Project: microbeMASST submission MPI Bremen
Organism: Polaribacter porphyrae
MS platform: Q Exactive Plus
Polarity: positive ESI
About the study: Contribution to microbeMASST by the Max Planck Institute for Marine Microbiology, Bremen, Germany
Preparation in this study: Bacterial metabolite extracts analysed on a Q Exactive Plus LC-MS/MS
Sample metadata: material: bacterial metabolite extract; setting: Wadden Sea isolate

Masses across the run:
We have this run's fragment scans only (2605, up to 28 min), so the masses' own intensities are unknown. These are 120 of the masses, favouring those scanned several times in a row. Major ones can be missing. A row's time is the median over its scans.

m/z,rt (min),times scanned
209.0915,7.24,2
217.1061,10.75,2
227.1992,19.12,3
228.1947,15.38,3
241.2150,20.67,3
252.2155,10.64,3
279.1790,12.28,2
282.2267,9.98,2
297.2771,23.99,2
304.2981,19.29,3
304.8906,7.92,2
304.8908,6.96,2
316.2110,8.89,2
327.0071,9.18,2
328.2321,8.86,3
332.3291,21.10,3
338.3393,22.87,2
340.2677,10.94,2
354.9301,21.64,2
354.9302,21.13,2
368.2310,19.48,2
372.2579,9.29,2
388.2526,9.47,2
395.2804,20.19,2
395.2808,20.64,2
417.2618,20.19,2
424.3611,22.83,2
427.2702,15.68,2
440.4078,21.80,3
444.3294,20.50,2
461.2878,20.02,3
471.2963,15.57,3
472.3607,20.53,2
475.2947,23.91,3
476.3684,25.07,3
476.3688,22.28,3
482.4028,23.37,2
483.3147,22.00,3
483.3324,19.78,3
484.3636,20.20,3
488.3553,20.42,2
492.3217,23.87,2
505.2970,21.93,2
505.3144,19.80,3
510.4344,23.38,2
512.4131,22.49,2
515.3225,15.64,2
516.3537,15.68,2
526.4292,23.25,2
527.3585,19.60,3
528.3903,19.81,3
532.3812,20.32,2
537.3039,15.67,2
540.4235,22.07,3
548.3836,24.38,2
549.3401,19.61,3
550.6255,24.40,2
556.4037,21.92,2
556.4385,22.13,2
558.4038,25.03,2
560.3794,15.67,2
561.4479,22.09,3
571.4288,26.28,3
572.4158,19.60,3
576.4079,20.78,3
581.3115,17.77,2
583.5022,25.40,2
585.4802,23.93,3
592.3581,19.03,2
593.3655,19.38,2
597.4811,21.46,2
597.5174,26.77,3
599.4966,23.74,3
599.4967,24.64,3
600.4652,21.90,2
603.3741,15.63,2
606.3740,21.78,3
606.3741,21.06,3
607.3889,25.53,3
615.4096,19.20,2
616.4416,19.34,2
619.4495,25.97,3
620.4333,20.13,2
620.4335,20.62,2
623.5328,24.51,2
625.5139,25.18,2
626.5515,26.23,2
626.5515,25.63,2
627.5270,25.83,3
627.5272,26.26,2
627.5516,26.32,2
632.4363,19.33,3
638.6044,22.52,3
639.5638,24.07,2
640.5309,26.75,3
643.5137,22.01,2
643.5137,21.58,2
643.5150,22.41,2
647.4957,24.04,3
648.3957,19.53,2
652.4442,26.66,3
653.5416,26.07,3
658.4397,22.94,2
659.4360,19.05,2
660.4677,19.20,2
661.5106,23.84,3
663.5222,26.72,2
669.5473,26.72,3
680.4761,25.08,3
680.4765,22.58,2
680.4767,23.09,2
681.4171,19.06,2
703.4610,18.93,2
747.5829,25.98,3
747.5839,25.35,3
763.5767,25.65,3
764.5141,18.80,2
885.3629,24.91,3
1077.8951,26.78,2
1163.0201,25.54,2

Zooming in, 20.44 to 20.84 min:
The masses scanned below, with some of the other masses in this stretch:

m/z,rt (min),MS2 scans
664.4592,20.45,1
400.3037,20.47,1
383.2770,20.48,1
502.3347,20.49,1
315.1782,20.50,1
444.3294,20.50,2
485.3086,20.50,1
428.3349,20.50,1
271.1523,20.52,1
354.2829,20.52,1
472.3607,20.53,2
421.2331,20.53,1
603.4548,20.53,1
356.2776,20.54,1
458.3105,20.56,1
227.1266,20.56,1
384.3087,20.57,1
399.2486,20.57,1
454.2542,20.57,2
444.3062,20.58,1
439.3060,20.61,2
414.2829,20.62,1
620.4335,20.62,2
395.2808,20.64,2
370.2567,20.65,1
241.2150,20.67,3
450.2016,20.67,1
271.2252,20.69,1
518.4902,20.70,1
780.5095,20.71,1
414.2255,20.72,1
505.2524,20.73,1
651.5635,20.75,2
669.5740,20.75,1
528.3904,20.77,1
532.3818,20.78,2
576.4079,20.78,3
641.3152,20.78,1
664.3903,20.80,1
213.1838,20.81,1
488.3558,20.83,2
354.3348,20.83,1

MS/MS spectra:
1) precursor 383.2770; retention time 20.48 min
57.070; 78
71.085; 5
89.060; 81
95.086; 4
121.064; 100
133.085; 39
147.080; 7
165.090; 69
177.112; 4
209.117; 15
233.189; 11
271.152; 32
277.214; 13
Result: Likely Triton X-45(n=4), CC(C)(C)CC(C)(C)c1ccc(OCCOCCOCCOCCO)cc1 (C22H38O5, [M+H]+). Confidence 0.77. Class: Benzene and substituted derivatives.
Candidates for C22H38O5 [M+H]+, with the chance of each:
Triton X-45(n=4), CC(C)(C)CC(C)(C)c1ccc(OCCOCCOCCOCCO)cc1 0.77
other 0.23
Assigned peaks:
233.189 = C16H25O+ (*CCOc1ccc(C(C)(C)CC(C)(C)C)cc1)
209.117 = C12H17O3+
165.090 = C10H13O2+
147.080 = C10H11O+
121.064 = C8H9O+
95.086 = C7H11+
71.085 = C5H11+ (*CC(C)(C)C)
57.070 = C4H9+ (*C(C)(C)C)

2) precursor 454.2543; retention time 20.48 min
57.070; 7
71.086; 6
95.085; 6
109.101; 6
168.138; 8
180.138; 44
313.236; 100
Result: C20H41NO8P+; most likely C20H40NO8P as [M+H]+. No structure assigned. Confidence 0.98. Class: Glycerophospholipids.
Candidates for C20H40NO8P [M+H]+, with the chance of each:
CCCCCCCCCCCCCC(=O)OCC(COP(=O)(O)OCCN)OC=O (in silico) 0.14
other 0.86
Assigned peaks:
313.236 = C18H33O4+
180.138 = C11H18NO+
168.138 = C10H18NO+
109.101 = C8H13+
95.085 = C7H11+
71.086 = C5H11+
57.070 = C4H9+

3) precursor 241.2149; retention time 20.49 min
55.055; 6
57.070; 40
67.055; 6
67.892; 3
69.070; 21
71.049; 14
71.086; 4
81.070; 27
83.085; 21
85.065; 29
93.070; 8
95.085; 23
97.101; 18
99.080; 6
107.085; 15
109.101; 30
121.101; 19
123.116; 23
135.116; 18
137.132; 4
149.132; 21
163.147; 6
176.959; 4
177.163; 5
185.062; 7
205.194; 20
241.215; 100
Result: Ion formula C15H29O2+; adduct and structure open. Confidence 0.99.
Assigned peaks:
241.215 = precursor
205.194 = C15H25+ (2 H2O lost)
177.163 = C13H21+
163.147 = C12H19+
137.132 = C10H17+
123.116 = C9H15+
121.101 = C9H13+
109.101 = C8H13+
107.085 = C8H11+
99.080 = C6H11O+
97.101 = C7H13+
95.085 = C7H11+
93.070 = C7H9+
85.065 = C5H9O+
83.085 = C6H11+
81.070 = C6H9+
71.086 = C5H11+
71.049 = C4H7O+
69.070 = C5H9+
67.055 = C5H7+
57.070 = C4H9+
55.055 = C4H7+

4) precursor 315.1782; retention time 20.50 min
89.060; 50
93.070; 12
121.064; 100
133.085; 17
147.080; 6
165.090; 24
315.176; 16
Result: Likely 2-[2-[2-[2-(2-phenoxyethoxy)ethoxy]ethoxy]ethoxy]ethanol, OCCOCCOCCOCCOCCOc1ccccc1 (C16H26O6, [M+H]+). Confidence 0.72. Class: Phenol ethers.
Candidates for C16H26O6 [M+H]+, with the chance of each:
2-[2-[2-[2-(2-phenoxyethoxy)ethoxy]ethoxy]ethoxy]ethanol, OCCOCCOCCOCCOCCOc1ccccc1 0.72
other 0.28
Assigned peaks:
315.176 = precursor
165.090 = C10H13O2+ (*CCOCCOc1ccccc1)
147.080 = C10H11O+
133.085 = C6H13O3+ (*CCOCCOCCO)
121.064 = C8H9O+ (*CCOc1ccccc1)
93.070 = C7H9+
89.060 = C4H9O2+ (*CCOCCO)

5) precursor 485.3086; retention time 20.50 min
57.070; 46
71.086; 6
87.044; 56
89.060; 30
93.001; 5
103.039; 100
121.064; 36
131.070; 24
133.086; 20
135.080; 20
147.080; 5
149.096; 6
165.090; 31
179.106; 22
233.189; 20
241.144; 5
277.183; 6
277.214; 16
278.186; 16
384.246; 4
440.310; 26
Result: [M+H]+ of C26H44O8; a weak lead is CCCCCCCCc1ccc(OCCOCCOCCOCCOCCOCC(=O)O)cc1 or something close to it. Confidence 0.51.
Assigned peaks:
241.144 = C13H21O4+
233.189 = C16H25O+
179.106 = C11H15O2+
165.090 = C10H13O2+
149.096 = C10H13O+
147.080 = C10H11O+
135.080 = C9H11O+
133.086 = C6H13O3+
131.070 = C6H11O3+
121.064 = C8H9O+
103.039 = C4H7O3+
89.060 = C4H9O2+
87.044 = C4H7O2+
71.086 = C5H11+
57.070 = C4H9+

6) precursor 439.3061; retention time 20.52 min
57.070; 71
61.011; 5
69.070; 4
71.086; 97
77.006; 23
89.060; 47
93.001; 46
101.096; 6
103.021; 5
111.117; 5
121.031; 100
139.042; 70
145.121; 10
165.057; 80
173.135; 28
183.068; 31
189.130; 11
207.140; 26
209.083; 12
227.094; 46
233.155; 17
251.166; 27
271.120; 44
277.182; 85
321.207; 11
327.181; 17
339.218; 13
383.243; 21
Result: Formula candidates: C22H47O6S+ 0.13. Small ions: 101.096 C6H13O+, 89.060 C4H9O2+, 71.086 C5H11+. Commonly read as 89.060 (polyethylene glycol unit), though other structures fit.

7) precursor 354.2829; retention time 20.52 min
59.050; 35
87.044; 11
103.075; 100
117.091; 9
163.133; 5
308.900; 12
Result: C17H40NO6+; most likely C17H36O6 as [M+NH4]+. No structure assigned. Confidence 0.93. Class: Organooxygen compounds.
Candidates for C17H36O6 [M+NH4]+, with the chance of each:
CCCCOCCOCCOCOCCOCCOCCCC 0.34
other 0.66
Assigned peaks:
163.133 = C8H19O3+
117.091 = C6H13O2+
103.075 = C5H11O2+
87.044 = C4H7O2+
59.050 = C3H7O+

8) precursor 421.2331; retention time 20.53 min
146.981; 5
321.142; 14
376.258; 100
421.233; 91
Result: Appears at about the same time as scan 1, and together they fit one molecule, C22H38O5, as [M+H]+ there and [M+K]+ here. The ion is then C22H38KO5+.

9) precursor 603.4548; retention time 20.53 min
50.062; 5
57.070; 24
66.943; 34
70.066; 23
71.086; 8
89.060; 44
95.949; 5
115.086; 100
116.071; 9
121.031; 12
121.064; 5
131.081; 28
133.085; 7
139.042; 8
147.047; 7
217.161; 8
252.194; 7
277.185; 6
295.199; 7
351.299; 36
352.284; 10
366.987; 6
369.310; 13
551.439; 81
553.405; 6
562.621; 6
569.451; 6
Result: Small ions: 133.085 C6H13O3+, 131.081 C5H11N2O2+, 121.064 C8H9O+, 116.071 C5H10NO2+, 115.086 C5H11N2O+, 89.060 C4H9O2+, 71.086 C5H11+, 70.066 C4H8N+. Commonly read as 89.060 (polyethylene glycol unit), 70.066 (proline immonium), though other structures fit.

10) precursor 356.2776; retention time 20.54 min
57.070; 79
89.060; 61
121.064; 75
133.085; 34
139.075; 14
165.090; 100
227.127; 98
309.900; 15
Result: Likely CC(C)(C)CC(C)(C)c1ccc(OCCOCCOCCO)cc1 (C20H34O4, [M+NH4]+). Confidence 0.72. Class: Benzene and substituted derivatives.
Candidates for C20H34O4 [M+NH4]+, with the chance of each:
CC(C)(C)CC(C)(C)c1ccc(OCCOCCOCCO)cc1 0.72
other 0.28
Assigned peaks:
227.127 = C12H19O4+ (*c1ccc(OCCOCCOCCO)cc1)
165.090 = C10H13O2+
139.075 = C8H11O2+
121.064 = C8H9O+
57.070 = C4H9+ (*C(C)(C)C)

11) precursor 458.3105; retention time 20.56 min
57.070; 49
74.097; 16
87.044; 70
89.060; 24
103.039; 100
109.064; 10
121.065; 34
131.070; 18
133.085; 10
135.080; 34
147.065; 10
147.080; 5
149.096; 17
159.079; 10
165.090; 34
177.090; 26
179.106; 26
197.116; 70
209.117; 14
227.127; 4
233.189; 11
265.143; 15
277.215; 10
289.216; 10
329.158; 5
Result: C24H44NO7+; most likely C24H40O7 as [M+NH4]+. No structure assigned. Confidence 0.81.
Candidates for C24H40O7 [M+NH4]+, with the chance of each:
CC(C)(C)CC(C)(C)c1ccc(OCCOCCOCCOCCOCC(=O)O)cc1 (in silico) 0.12
CCCCCC(C)(C)c1ccc(OCCOCCOCCOCCOCC(=O)O)cc1 0.10
other 0.78
Assigned peaks:
329.158 = C16H25O7+
277.215 = C18H29O2+
233.189 = C16H25O+
227.127 = C12H19O4+
209.117 = C12H17O3+
197.116 = C11H17O3+
179.106 = C11H15O2+
177.090 = C11H13O2+
165.090 = C10H13O2+
159.079 = C11H11O+
149.096 = C10H13O+
147.080 = C10H11O+
147.065 = C6H11O4+
135.080 = C9H11O+
131.070 = C6H11O3+
121.065 = C8H9O+
109.064 = C7H9O+
103.039 = C4H7O3+
87.044 = C4H7O2+
57.070 = C4H9+

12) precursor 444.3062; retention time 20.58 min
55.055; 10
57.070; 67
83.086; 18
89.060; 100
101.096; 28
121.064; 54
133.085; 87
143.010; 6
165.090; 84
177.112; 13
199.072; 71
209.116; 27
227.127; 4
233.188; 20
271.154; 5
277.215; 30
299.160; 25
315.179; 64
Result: Small ions: 133.085 C6H13O3+, 121.064 C8H9O+, 101.096 C6H13O+, 89.060 C4H9O2+, 83.086 C6H11+. Commonly read as 133.085 (polyethylene glycol unit), 89.060 (polyethylene glycol unit), though other structures fit.

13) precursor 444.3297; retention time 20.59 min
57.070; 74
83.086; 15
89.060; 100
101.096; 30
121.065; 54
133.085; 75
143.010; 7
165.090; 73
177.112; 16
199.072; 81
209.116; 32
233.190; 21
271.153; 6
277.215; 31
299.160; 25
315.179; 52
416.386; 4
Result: Likely CC(C)(C)CC(C)(C)c1ccc(OCCOCCOCCOCCOCCO)cc1 (C24H42O6, [M+NH4]+). Confidence 0.74. Class: Benzene and substituted derivatives.
Candidates for C24H42O6 [M+NH4]+, with the chance of each:
CC(C)(C)CC(C)(C)c1ccc(OCCOCCOCCOCCOCCO)cc1 0.74
other 0.26
Assigned peaks:
315.179 = C16H27O6+ (*c1ccc(OCCOCCOCCOCCOCCO)cc1)
271.153 = C14H23O5+
233.190 = C16H25O+ (*CCOc1ccc(C(C)(C)CC(C)(C)C)cc1)
209.116 = C12H17O3+
165.090 = C10H13O2+
121.065 = C8H9O+
101.096 = C6H13O+
83.086 = C6H11+
57.070 = C4H9+ (*C(C)(C)C)

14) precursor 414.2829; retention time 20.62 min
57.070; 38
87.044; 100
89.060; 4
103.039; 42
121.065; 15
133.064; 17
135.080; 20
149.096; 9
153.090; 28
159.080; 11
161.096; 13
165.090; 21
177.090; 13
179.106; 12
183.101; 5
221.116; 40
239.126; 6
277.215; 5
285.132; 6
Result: C22H40NO6+; most likely C22H36O6 as [M+NH4]+. No structure assigned. Confidence 0.89.
Assigned peaks:
285.132 = C14H21O6+
277.215 = C18H29O2+
239.126 = C13H19O4+
221.116 = C13H17O3+
183.101 = C10H15O3+
179.106 = C11H15O2+
177.090 = C11H13O2+
165.090 = C10H13O2+
161.096 = C11H13O+
159.080 = C11H11O+
153.090 = C9H13O2+
149.096 = C10H13O+
135.080 = C9H11O+
133.064 = C9H9O+
121.065 = C8H9O+
103.039 = C4H7O3+
87.044 = C4H7O2+
57.070 = C4H9+

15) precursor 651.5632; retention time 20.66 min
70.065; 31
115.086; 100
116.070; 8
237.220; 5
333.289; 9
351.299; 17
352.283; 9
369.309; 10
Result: C39H75N2O5+; most likely C39H74N2O5 as [M+H]+. No structure assigned. Confidence 0.97. Class: Carboxylic acids and derivatives.
Candidates for C39H74N2O5 [M+H]+, with the chance of each:
CCCCCCCCC=CCCCCCCCC(=O)OC(CCCCCCCCCCCCC)CC(=O)NC(CCCN)C(=O)O (in silico) 0.09
CCCCCCCCC=CCCCCCCCC(=O)OC(CCCCCCCC)CCCCCCC(=O)NC(CCCN)C(=O)O 0.07
other 0.84
Assigned peaks:
369.309 = C21H41N2O3+
352.283 = C21H38NO3+
351.299 = C21H39N2O2+
333.289 = C21H37N2O+
237.220 = C16H29O+
116.070 = C5H10NO2+
115.086 = C5H11N2O+
70.065 = C4H8N+

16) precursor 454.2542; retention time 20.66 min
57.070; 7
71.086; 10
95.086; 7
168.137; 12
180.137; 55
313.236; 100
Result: C20H41NO8P+; most likely C20H40NO8P as [M+H]+. No structure assigned. Confidence 0.98. Class: Glycerophospholipids.
Candidates for C20H40NO8P [M+H]+, with the chance of each:
CCCCCCCCCCCCCC(=O)OCC(COP(=O)(O)OCCN)OC=O (in silico) 0.14
other 0.86
Assigned peaks:
313.236 = C18H33O4+
180.137 = C11H18NO+
168.137 = C10H18NO+
95.086 = C7H11+
71.086 = C5H11+
57.070 = C4H9+

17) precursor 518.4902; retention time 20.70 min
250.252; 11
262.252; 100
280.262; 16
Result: C34H64NO2+; most likely C34H65NO3 as [M+H-H2O]+. No structure assigned. Confidence 0.97.
Assigned peaks:
280.262 = C18H34NO+
262.252 = C18H32N+
250.252 = C17H32N+

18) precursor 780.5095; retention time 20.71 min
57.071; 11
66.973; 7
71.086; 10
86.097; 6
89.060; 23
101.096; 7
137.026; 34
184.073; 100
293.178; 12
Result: Small ions: 101.096 C6H13O+, 89.060 C4H9O2+, 86.097 C5H12N+, 71.086 C5H11+. Commonly read as 89.060 (polyethylene glycol unit), though other structures fit.

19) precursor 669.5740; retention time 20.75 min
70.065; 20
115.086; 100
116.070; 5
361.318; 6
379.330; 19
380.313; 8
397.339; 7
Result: C39H77N2O6+; most likely C39H76N2O6 as [M+H]+. No structure assigned. Confidence 0.95. Class: Carboxylic acids and derivatives.
Candidates for C39H76N2O6 [M+H]+, with the chance of each:
CCCCCCCCCCCCCCCC(CC(=O)NC(CCCN)C(=O)O)OC(=O)CC(O)CCCCCCCCCCCCC (in silico) 0.06
CC(C)CCCCCCCCCCCC(O)CC(=O)OC(CCCCCCCCCCCC(C)C)CC(=O)NC(CCCN)C(=O)O (in silico) 0.04
other 0.90
Assigned peaks:
116.070 = C5H10NO2+
115.086 = C5H11N2O+
70.065 = C4H8N+

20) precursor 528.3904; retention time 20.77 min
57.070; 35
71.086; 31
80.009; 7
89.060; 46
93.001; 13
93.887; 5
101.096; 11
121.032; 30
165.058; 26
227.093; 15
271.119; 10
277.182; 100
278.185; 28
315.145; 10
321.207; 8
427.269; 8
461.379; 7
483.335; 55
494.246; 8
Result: Mass differences fit C2H7N to 483.335. Small ions: 101.096 C6H13O+, 89.060 C4H9O2+, 71.086 C5H11+. Commonly read as 89.060 (polyethylene glycol unit), though other structures fit.

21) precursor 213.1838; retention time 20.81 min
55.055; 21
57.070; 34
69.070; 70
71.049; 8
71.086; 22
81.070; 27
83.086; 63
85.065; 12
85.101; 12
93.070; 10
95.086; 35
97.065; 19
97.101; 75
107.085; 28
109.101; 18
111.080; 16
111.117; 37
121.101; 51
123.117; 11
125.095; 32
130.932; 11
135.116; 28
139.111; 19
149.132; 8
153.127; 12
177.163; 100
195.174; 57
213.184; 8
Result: Ion formula C13H25O2+; adduct and structure open. Confidence 1.00.
Candidates, with the chance of each:
13-Hydroxytridecanoic acid, O=C(O)CCCCCCCCCCCCO as [M+H-H2O]+ 0.04
delta-Tridecalactone, CCCCCCCCC1CCCC(=O)O1 as [M+H]+ 0.04
8-hydroxytridecanoic acid, CCCCCC(O)CCCCCCC(=O)O as [M+H-H2O]+ 0.03
other 0.89
Assigned peaks:
213.184 = precursor
195.174 = C13H23O+ (H2O lost)
177.163 = C13H21+ (2 H2O lost)
153.127 = C10H17O+ (C3H8O lost)
149.132 = C11H17+
139.111 = C9H15O+ (C4H10O lost)
135.116 = C10H15+
125.095 = C8H13O+ (C5H12O lost)
123.117 = C9H15+ (C4H10O2 lost)
111.117 = C8H15+
111.080 = C7H11O+
109.101 = C8H13+
107.085 = C8H11+
97.101 = C7H13+
97.065 = C6H9O+
95.086 = C7H11+
93.070 = C7H9+
85.101 = C6H13+
85.065 = C5H9O+
83.086 = C6H11+
81.070 = C6H9+
71.086 = C5H11+
71.049 = C4H7O+
69.070 = C5H9+
57.070 = C4H9+
55.055 = C4H7+

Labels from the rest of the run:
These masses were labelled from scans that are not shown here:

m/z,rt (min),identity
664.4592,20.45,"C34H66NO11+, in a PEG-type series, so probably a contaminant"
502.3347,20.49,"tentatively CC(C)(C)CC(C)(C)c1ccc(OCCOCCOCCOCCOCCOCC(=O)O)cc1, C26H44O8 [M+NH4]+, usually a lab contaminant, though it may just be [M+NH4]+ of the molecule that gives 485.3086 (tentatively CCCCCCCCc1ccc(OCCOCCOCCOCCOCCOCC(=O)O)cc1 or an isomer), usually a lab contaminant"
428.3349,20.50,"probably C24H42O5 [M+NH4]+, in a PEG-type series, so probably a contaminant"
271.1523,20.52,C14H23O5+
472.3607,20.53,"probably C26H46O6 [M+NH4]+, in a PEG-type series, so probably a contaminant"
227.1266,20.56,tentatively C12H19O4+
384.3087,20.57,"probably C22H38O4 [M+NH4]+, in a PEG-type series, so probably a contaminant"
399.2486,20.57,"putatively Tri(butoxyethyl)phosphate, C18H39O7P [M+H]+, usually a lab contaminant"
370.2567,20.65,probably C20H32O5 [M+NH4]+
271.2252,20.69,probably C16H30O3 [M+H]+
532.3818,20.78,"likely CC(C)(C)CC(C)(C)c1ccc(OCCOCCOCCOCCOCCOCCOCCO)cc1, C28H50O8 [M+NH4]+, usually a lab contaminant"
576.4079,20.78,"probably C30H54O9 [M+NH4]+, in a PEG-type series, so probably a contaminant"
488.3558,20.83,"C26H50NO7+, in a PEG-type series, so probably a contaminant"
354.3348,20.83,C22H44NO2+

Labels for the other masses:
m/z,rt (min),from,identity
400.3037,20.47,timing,"probably [M+NH4]+ of the molecule that gives 383.2770 (likely Triton X-45(n=4)), usually a lab contaminant"
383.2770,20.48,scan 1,"likely Triton X-45(n=4), C22H38O5 [M+H]+, usually a lab contaminant"
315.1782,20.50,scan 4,"likely 2-[2-[2-[2-(2-phenoxyethoxy)ethoxy]ethoxy]ethoxy]ethanol, C16H26O6 [M+H]+, usually a lab contaminant"
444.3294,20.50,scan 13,"likely CC(C)(C)CC(C)(C)c1ccc(OCCOCCOCCOCCOCCO)cc1, C24H42O6 [M+NH4]+, usually a lab contaminant"
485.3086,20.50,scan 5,"tentatively CCCCCCCCc1ccc(OCCOCCOCCOCCOCCOCC(=O)O)cc1 or an isomer, C26H44O8 [M+H]+, usually a lab contaminant"
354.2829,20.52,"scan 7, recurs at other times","probably C17H36O6 [M+NH4]+ (perhaps background, or a peak's tail)"
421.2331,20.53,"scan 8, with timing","probably [M+K]+ of the molecule that gives 383.2770 (likely Triton X-45(n=4)), usually a lab contaminant"
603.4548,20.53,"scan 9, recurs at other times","no label (perhaps background, or a peak's tail)"
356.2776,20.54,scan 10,"likely CC(C)(C)CC(C)(C)c1ccc(OCCOCCOCCO)cc1, C20H34O4 [M+NH4]+, usually a lab contaminant"
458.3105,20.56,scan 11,probably C24H40O7 [M+NH4]+
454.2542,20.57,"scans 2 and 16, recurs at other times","probably C20H40NO8P [M+H]+ (perhaps background, or a peak's tail)"
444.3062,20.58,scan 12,no label
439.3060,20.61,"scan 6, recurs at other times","no label (perhaps background, or a peak's tail)"
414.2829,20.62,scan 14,probably C22H36O6 [M+NH4]+
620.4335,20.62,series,"probably an ethoxylated polymer, in a series 44.026 Da apart in neutral mass"
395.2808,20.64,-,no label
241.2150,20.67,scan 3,C15H29O2+
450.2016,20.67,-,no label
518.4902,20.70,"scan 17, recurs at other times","probably C34H65NO3 [M+H-H2O]+ (perhaps background, or a peak's tail)"
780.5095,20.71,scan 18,no label
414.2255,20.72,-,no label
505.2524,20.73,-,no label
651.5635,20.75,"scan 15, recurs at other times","probably C39H74N2O5 [M+H]+ (perhaps background, or a peak's tail)"
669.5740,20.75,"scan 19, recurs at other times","probably C39H76N2O6 [M+H]+ (perhaps background, or a peak's tail)"
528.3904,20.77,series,"probably an ethoxylated polymer, in a series 44.026 Da apart in neutral mass"
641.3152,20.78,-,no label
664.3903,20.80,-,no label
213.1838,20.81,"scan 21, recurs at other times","C13H25O2+ (perhaps background, or a peak's tail)"

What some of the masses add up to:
- At 20.48 min, 3 masses probably come from one molecule, likely Triton X-45(n=4) (C22H38O5), usually a lab contaminant: 383.2770 [M+H]+, 400.3037 [M+NH4]+ and 421.2331 [M+K]+.